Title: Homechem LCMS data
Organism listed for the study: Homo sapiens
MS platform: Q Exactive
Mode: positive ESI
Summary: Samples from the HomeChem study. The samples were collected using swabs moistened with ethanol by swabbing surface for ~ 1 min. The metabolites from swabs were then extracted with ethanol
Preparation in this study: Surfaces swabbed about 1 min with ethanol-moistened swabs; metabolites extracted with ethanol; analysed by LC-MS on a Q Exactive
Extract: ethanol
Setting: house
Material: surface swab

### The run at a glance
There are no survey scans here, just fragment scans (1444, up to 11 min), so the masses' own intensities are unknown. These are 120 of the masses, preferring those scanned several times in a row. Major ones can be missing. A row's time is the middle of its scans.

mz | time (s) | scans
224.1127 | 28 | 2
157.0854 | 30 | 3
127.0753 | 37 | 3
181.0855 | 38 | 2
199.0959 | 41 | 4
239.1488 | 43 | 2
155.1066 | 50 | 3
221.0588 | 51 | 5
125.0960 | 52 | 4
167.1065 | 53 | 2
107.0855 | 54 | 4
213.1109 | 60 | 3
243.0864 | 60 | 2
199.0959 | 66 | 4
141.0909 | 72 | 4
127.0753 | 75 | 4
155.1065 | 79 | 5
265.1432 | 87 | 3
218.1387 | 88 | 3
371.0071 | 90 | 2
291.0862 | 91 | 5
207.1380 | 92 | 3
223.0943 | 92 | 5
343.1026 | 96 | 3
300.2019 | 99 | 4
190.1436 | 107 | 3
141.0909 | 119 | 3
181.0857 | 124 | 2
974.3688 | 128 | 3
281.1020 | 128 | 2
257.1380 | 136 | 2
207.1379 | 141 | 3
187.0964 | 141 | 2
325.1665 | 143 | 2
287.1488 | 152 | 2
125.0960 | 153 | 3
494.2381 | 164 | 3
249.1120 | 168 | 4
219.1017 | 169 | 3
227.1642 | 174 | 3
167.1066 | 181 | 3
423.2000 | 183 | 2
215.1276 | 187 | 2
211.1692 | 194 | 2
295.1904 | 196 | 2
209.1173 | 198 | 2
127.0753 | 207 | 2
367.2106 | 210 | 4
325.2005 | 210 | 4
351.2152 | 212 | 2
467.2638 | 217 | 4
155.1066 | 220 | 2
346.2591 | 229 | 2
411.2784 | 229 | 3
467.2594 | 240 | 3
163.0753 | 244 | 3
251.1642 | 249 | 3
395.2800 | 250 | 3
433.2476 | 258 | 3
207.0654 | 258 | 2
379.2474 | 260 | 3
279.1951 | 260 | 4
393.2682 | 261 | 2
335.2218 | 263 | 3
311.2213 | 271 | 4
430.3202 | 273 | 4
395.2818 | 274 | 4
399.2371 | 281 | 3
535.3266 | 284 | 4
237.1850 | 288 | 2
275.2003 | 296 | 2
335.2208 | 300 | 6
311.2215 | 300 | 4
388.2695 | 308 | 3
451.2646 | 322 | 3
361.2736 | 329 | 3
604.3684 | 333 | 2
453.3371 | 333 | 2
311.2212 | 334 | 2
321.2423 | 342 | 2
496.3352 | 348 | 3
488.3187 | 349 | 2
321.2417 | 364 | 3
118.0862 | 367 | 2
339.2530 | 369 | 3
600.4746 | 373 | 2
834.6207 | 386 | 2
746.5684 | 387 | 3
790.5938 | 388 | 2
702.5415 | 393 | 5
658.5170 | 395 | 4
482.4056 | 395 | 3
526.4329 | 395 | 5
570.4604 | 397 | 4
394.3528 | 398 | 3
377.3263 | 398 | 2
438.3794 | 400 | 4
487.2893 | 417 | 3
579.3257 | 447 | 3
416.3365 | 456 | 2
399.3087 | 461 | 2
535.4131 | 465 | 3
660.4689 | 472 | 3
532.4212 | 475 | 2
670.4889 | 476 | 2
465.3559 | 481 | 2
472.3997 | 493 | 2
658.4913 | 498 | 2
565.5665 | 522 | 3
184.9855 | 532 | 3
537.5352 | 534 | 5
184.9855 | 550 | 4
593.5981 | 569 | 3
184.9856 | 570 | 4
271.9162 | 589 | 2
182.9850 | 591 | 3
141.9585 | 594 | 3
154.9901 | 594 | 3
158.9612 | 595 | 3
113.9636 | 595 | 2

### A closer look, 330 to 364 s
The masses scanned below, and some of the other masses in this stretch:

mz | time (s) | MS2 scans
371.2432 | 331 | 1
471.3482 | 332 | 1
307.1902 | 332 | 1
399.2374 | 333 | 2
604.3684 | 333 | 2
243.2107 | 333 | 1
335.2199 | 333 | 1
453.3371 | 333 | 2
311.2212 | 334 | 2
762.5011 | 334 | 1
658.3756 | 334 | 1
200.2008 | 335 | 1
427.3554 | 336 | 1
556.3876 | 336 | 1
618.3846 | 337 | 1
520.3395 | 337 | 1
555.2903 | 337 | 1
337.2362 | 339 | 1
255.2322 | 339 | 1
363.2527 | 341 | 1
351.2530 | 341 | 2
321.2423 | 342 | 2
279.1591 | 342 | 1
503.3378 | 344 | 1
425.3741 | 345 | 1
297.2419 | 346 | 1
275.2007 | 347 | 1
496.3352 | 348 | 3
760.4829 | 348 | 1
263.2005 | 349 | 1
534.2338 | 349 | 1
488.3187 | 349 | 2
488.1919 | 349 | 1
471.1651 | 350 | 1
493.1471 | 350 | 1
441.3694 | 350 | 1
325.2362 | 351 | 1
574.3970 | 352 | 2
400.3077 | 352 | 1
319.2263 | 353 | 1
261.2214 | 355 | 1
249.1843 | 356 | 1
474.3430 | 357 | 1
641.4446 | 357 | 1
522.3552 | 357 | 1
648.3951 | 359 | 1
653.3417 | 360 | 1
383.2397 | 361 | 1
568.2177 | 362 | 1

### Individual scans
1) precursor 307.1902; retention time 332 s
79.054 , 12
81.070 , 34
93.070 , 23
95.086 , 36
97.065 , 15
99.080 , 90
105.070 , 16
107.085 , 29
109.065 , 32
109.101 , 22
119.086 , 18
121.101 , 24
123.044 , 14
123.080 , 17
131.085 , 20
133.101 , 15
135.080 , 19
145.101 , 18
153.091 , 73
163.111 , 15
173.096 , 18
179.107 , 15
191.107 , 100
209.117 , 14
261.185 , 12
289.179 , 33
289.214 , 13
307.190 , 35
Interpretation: Peaks explained: 191.107 C12H15O2+, 153.091 C9H13O2+, 99.080 C6H11O+, 95.086 C7H11+. Composition C18H27O4+; not identified further. (p = 1.00)

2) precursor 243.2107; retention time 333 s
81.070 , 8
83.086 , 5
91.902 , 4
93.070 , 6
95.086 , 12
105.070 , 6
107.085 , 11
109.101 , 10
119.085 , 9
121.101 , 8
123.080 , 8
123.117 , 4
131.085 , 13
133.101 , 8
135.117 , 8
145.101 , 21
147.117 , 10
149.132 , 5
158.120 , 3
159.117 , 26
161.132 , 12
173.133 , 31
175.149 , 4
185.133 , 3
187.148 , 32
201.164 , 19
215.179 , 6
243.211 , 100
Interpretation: Assigned ions: 201.164 C15H21+, 187.148 C14H19+, 173.133 C13H17+, 159.117 C12H15+, 145.101 C11H13+, 131.085 C10H11+. Composition C18H27+; not identified further. (p = 1.00).
Candidates for C18H28O [M+H-H2O]+, with the chance of each: CCC=CCC=CCC=CC=CC(O)CC=CCC (in silico): 0.04; CCC=CCC=CC=CC(O)CC=CCC=CCC (in silico): 0.03; CCC=CCC=CCC=CCC=CC=CC(O)CC (in silico): 0.03; something else: 0.90

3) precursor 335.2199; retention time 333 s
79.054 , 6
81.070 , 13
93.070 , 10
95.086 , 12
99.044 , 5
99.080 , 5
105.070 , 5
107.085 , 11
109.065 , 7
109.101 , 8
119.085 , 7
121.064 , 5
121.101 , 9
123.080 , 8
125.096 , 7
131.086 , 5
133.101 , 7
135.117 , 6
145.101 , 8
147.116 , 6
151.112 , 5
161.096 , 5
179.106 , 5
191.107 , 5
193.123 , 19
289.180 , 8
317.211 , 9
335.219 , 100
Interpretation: Fragments: 317.211 C20H29O3+, 193.123 C12H17O2+, 107.085 C8H11+, 95.086 C7H11+, 93.070 C7H9+, 81.070 C6H9+. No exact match. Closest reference: FA 18:3;O2 ([M+H-H2O]+ 293.2111), shifted by +42.0106 (+C2H2O). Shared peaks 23, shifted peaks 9. Ion formula C20H31O4+. The link is tentative.

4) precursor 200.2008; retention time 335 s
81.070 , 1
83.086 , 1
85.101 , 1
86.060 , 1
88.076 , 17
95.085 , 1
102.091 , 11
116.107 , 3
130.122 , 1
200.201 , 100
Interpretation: Peaks explained: 116.107 C6H14NO+, 102.091 C5H12NO+, 88.076 C4H10NO+. C12H26NO+; most likely C12H25NO as [M+H]+. No structure assigned. (p = 0.99).
Candidates for C12H25NO [M+H]+, with the chance of each: Dodecanamide, CCCCCCCCCCCC(N)=O: 0.44; N,N-Dimethyldecanamide, CCCCCCCCCC(=O)N(C)C: 0.05; something else: 0.51

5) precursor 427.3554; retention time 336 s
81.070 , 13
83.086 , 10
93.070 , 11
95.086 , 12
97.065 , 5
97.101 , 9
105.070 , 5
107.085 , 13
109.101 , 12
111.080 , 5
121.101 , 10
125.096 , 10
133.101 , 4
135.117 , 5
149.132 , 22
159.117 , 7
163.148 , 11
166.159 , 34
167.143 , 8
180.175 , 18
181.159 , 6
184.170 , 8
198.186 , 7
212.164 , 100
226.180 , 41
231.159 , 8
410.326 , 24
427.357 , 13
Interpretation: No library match. Formula: undetermined. Low-mass fragments fit 166.159 C11H20N+, 149.132 C11H17+, 107.085 C8H11+, 95.086 C7H11+, 81.070 C6H9+.

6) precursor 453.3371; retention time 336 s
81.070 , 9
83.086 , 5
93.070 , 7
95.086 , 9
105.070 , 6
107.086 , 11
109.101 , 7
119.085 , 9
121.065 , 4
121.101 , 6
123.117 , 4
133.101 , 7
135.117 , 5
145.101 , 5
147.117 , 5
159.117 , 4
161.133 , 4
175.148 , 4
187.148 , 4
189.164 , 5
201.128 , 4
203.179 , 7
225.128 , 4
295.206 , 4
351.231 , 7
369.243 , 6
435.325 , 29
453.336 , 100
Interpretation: Composition C30H45O3+; not identified further. (p = 1.00)

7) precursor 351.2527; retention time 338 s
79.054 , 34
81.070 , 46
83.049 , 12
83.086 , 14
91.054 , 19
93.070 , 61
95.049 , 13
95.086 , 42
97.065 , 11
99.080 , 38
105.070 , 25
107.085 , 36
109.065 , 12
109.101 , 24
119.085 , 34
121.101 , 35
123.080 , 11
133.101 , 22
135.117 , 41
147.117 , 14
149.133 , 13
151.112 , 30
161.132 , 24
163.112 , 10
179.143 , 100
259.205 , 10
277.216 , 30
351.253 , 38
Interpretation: Assigned product ions: 179.143 C12H19O+, 93.070 C7H9+, 81.070 C6H9+. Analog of FA 18:3;O; mass difference +56.0262, +C3H4O. 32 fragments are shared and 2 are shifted. That gives C21H34O4 ([M+H]+). Treat the relationship as a lead only.

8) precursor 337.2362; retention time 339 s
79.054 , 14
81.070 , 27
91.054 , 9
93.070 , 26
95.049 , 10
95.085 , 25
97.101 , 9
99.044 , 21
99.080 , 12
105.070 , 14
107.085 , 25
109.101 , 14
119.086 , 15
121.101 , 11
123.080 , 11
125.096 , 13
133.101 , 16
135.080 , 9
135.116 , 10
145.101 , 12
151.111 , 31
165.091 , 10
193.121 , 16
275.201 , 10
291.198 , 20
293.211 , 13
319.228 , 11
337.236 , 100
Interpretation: Peaks explained: 151.111 C10H15O+, 81.070 C6H9+. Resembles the [M+H-H2O]+ spectrum of FA 18:3;O2 (m/z 293.2111); the precursor differs by +C2H4O. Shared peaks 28, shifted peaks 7. Ion formula C20H33O4+. Treat the relationship as a lead only.

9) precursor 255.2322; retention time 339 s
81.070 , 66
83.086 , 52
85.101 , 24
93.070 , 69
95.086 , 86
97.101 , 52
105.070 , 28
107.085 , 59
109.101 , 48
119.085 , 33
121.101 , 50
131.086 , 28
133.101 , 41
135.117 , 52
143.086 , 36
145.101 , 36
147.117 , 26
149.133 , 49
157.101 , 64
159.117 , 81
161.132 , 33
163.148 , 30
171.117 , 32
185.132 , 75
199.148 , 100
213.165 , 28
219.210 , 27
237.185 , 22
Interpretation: Peaks explained: 95.086 C7H11+, 93.070 C7H9+. Composition C16H31O2+; not identified further. (p = 1.00)

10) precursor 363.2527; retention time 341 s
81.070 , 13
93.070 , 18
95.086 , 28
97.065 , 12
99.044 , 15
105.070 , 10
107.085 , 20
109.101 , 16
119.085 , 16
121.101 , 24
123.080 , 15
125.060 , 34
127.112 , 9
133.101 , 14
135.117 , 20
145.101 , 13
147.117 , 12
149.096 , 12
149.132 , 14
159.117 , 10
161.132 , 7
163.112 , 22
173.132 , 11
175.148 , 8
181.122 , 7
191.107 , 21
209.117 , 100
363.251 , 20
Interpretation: Fragments: 209.117 C12H17O3+, 191.107 C12H15O2+, 163.112 C11H15O+, 125.060 C7H9O2+, 107.085 C8H11+, 95.086 C7H11+. Composition C22H35O4+; not identified further. (p = 0.99)

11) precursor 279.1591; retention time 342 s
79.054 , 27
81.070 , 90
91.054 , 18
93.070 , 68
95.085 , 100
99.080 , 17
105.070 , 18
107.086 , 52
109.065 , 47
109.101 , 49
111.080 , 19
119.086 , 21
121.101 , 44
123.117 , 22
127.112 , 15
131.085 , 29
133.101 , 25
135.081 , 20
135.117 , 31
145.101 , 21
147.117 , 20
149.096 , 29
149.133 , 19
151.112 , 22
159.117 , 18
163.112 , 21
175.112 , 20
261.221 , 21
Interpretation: C16H23O4+; most likely C16H22O4 as [M+H]+. No structure assigned. A better scan would help confirm this. (p = 0.85)

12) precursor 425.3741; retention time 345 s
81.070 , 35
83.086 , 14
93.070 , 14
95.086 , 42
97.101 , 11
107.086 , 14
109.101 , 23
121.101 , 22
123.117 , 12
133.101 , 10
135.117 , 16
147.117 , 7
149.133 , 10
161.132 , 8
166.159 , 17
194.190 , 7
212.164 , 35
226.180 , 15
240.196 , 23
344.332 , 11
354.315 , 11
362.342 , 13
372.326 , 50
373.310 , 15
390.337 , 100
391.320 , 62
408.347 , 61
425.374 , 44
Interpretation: Assigned product ions: 408.347 C25H46NO3+, 390.337 C25H44NO2+. C25H49N2O3+ fits the precursor's mass; [M+H]+ of C25H48N2O3. Structure not assigned.

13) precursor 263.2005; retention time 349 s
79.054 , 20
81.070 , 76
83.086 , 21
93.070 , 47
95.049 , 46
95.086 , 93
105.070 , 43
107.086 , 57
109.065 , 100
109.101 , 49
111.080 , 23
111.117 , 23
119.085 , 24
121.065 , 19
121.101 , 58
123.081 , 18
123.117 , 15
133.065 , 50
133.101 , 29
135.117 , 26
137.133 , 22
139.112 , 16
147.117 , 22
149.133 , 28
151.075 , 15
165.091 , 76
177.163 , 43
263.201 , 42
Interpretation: Fragment formulas: 165.091 C10H13O2+, 109.065 C7H9O+, 95.086 C7H11+, 81.070 C6H9+. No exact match. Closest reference: b-Caryophyllene oxide, C=C1CCC2OC2(C)CCC2C1CC2(C)C ([M+H]+ 221.1900), shifted by +42.0106 (+C2H2O). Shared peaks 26, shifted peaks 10. So [M+H]+ of C17H26O2. The link is tentative.

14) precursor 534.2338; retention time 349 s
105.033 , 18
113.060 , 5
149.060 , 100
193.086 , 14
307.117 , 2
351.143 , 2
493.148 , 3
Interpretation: Fragments: 193.086 C11H13O3+, 149.060 C9H9O2+, 105.033 C7H5O+. C27H36NO10+; most likely C27H32O10 as [M+NH4]+. No structure assigned. (p = 0.94). Likely class: Benzene and substituted derivatives.
Candidates for C27H32O10 [M+NH4]+, with the chance of each: O=C(CCCC(=O)OCCOCCOC(=O)c1ccccc1)OCCOCCOC(=O)c1ccccc1 (in silico): 0.17; CC(CC(=O)OCCOCCOC(=O)c1ccccc1)C(=O)OCCOCCOC(=O)c1ccccc1 (in silico): 0.03; something else: 0.80

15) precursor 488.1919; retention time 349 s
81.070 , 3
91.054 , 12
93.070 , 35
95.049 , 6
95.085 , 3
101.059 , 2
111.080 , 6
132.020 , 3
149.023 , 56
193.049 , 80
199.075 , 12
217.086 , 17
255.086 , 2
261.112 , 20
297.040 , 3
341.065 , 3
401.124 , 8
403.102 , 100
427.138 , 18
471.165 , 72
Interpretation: Fragments: 471.165 C25H27O9+, 403.102 C20H19O9+, 193.049 C10H9O4+, 149.023 C8H5O3+. C25H30NO9+; most likely C25H26O9 as [M+NH4]+. No structure assigned. (p = 0.80).
Candidates for C25H26O9 [M+NH4]+, with the chance of each: O=C1OCCCCCOC(=O)c2ccc(cc2)C(=O)OCCOCCOC(=O)c2ccc1cc2 (in silico): 0.14; something else: 0.86

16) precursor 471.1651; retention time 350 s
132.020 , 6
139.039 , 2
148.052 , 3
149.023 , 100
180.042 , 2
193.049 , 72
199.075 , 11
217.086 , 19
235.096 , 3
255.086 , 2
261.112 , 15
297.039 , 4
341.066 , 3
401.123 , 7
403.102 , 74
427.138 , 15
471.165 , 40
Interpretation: Comes out with scan 15, and together they fit one molecule, C25H26O9, as [M+NH4]+ there and [M+H]+ here. So this ion is probably C25H27O9+.

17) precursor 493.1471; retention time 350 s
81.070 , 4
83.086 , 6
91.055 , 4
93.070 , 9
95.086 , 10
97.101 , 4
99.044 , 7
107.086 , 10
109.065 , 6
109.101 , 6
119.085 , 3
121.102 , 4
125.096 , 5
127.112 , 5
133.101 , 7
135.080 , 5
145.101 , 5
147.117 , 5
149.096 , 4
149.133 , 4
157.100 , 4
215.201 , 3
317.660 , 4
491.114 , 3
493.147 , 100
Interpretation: Comes out with scan 15, and together they fit one molecule, C25H26O9, as [M+NH4]+ there and [M+Na]+ here. That would make the ion C25H26NaO9+.

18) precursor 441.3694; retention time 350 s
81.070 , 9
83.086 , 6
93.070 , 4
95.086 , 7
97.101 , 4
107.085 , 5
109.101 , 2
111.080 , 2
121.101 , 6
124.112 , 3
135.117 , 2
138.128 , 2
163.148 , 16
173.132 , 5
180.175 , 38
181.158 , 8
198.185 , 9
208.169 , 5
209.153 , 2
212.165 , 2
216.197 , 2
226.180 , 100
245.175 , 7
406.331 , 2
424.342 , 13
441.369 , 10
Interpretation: Precursor ion composition C25H49N2O4+; no structure assigned.

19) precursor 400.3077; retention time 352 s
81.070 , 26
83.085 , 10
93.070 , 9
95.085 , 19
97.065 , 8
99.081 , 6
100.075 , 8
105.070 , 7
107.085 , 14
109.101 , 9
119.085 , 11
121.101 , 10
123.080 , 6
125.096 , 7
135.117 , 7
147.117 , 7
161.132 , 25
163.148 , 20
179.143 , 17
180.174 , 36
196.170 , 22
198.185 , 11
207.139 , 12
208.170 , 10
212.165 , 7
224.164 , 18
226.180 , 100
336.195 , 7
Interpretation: Fragments: 226.180 C13H24NO2+, 180.174 C12H22N+, 81.070 C6H9+. Best ion formula, uncertain: C22H42NO5+. (p = 0.84)

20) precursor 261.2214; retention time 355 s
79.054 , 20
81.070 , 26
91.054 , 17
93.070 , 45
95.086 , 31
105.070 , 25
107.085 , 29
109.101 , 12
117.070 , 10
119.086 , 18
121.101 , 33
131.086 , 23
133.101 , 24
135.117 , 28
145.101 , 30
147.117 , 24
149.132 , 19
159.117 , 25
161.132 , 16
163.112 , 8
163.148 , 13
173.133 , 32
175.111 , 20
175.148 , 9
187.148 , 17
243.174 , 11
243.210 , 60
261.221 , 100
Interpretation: Assigned ions: 243.210 C18H27+, 93.070 C7H9+. Composition C18H29O+; not identified further. (p = 1.00) Likely class: Fatty Acyls.

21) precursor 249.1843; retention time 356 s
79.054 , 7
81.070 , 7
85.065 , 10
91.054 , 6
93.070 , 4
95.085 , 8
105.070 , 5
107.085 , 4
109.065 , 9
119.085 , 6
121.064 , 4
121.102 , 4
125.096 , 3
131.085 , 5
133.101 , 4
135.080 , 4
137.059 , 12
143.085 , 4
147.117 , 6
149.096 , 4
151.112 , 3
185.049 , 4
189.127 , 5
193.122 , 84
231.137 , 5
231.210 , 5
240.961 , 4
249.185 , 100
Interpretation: Peaks explained: 193.122 C12H17O2+, 137.059 C8H9O2+, 109.065 C7H9O+, 95.085 C7H11+, 85.065 C5H9O+, 81.070 C6H9+. C16H25O2+; most likely C16H24O2 as [M+H]+. No structure assigned. (p = 0.92).
Candidates for C16H24O2 [M+H]+, with the chance of each: 3',5'-Bis(tert-butyl)-4'-hydroxyacetophenone, CC(=O)c1cc(C(C)(C)C)c(O)c(C(C)(C)C)c1: 0.36; something else: 0.64

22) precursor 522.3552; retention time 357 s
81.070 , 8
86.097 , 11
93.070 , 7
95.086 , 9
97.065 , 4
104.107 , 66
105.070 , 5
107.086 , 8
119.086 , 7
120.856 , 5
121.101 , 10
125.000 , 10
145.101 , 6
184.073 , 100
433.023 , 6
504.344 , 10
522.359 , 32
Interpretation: Fragments: 184.073 C5H15NO4P+, 104.107 C5H14NO+, 86.097 C5H12N+. Level 3: LPC 18:1 | C26H52NO7P | [M+H]+.

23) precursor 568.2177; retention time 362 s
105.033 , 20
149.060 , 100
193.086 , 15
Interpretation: Assigned ions: 193.086 C11H13O3+, 149.060 C9H9O2+, 105.033 C7H5O+. C30H34NO10+; most likely C30H30O10 as [M+NH4]+. No structure assigned. (p = 0.99).
Candidates for C30H30O10 [M+NH4]+, with the chance of each: O=C(OCCOCCOC(=O)c1ccccc1C(=O)OCCOCCOC(=O)c1ccccc1)c1ccccc1 (in silico): 0.19; something else: 0.81

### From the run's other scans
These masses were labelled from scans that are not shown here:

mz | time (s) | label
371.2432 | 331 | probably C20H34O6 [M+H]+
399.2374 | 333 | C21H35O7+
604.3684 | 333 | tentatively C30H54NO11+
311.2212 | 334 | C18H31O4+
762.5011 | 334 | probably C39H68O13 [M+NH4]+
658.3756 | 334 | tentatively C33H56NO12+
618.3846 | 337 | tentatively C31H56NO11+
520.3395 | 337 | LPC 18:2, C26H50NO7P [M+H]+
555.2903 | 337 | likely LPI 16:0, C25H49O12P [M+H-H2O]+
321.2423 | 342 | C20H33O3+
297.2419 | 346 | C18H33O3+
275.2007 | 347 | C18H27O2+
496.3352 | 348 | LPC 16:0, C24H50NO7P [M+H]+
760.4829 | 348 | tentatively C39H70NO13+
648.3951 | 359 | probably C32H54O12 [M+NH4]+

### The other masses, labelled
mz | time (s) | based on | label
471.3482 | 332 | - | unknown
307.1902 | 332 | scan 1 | C18H27O4+
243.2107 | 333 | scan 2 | C18H27+
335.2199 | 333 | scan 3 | C20H31O4+
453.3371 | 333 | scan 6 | C30H45O3+
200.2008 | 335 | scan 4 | probably C12H25NO [M+H]+
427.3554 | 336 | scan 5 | unknown
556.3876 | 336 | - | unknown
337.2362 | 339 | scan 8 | C20H33O4+
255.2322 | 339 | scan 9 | C16H31O2+
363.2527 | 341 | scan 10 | C22H35O4+
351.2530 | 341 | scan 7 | probably C21H34O4 [M+H]+
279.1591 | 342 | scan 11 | probably C16H22O4 [M+H]+
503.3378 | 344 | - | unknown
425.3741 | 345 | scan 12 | probably C25H48N2O3 [M+H]+
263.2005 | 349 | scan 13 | probably C17H26O2 [M+H]+
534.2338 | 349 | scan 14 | probably C27H32O10 [M+NH4]+
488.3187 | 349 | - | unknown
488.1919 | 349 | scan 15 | probably C25H26O9 [M+NH4]+
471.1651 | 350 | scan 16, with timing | probably [M+H]+ of the molecule that gives 488.1919 (C25H26O9)
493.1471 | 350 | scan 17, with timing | probably [M+Na]+ of the molecule that gives 488.1919 (C25H26O9)
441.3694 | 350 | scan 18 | C25H49N2O4+
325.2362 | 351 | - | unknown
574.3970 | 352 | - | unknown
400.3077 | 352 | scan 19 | tentatively C22H42NO5+
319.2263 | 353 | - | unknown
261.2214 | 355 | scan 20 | C18H29O+
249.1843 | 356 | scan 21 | probably C16H24O2 [M+H]+
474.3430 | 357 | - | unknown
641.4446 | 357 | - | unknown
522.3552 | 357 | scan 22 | LPC 18:1, C26H52NO7P [M+H]+
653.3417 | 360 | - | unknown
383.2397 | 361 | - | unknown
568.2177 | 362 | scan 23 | probably C30H30O10 [M+NH4]+

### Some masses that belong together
- At 349 s, 3 masses probably come from one molecule, C25H26O9: 488.1919 [M+NH4]+, 471.1651 [M+H]+ and 493.1471 [M+Na]+.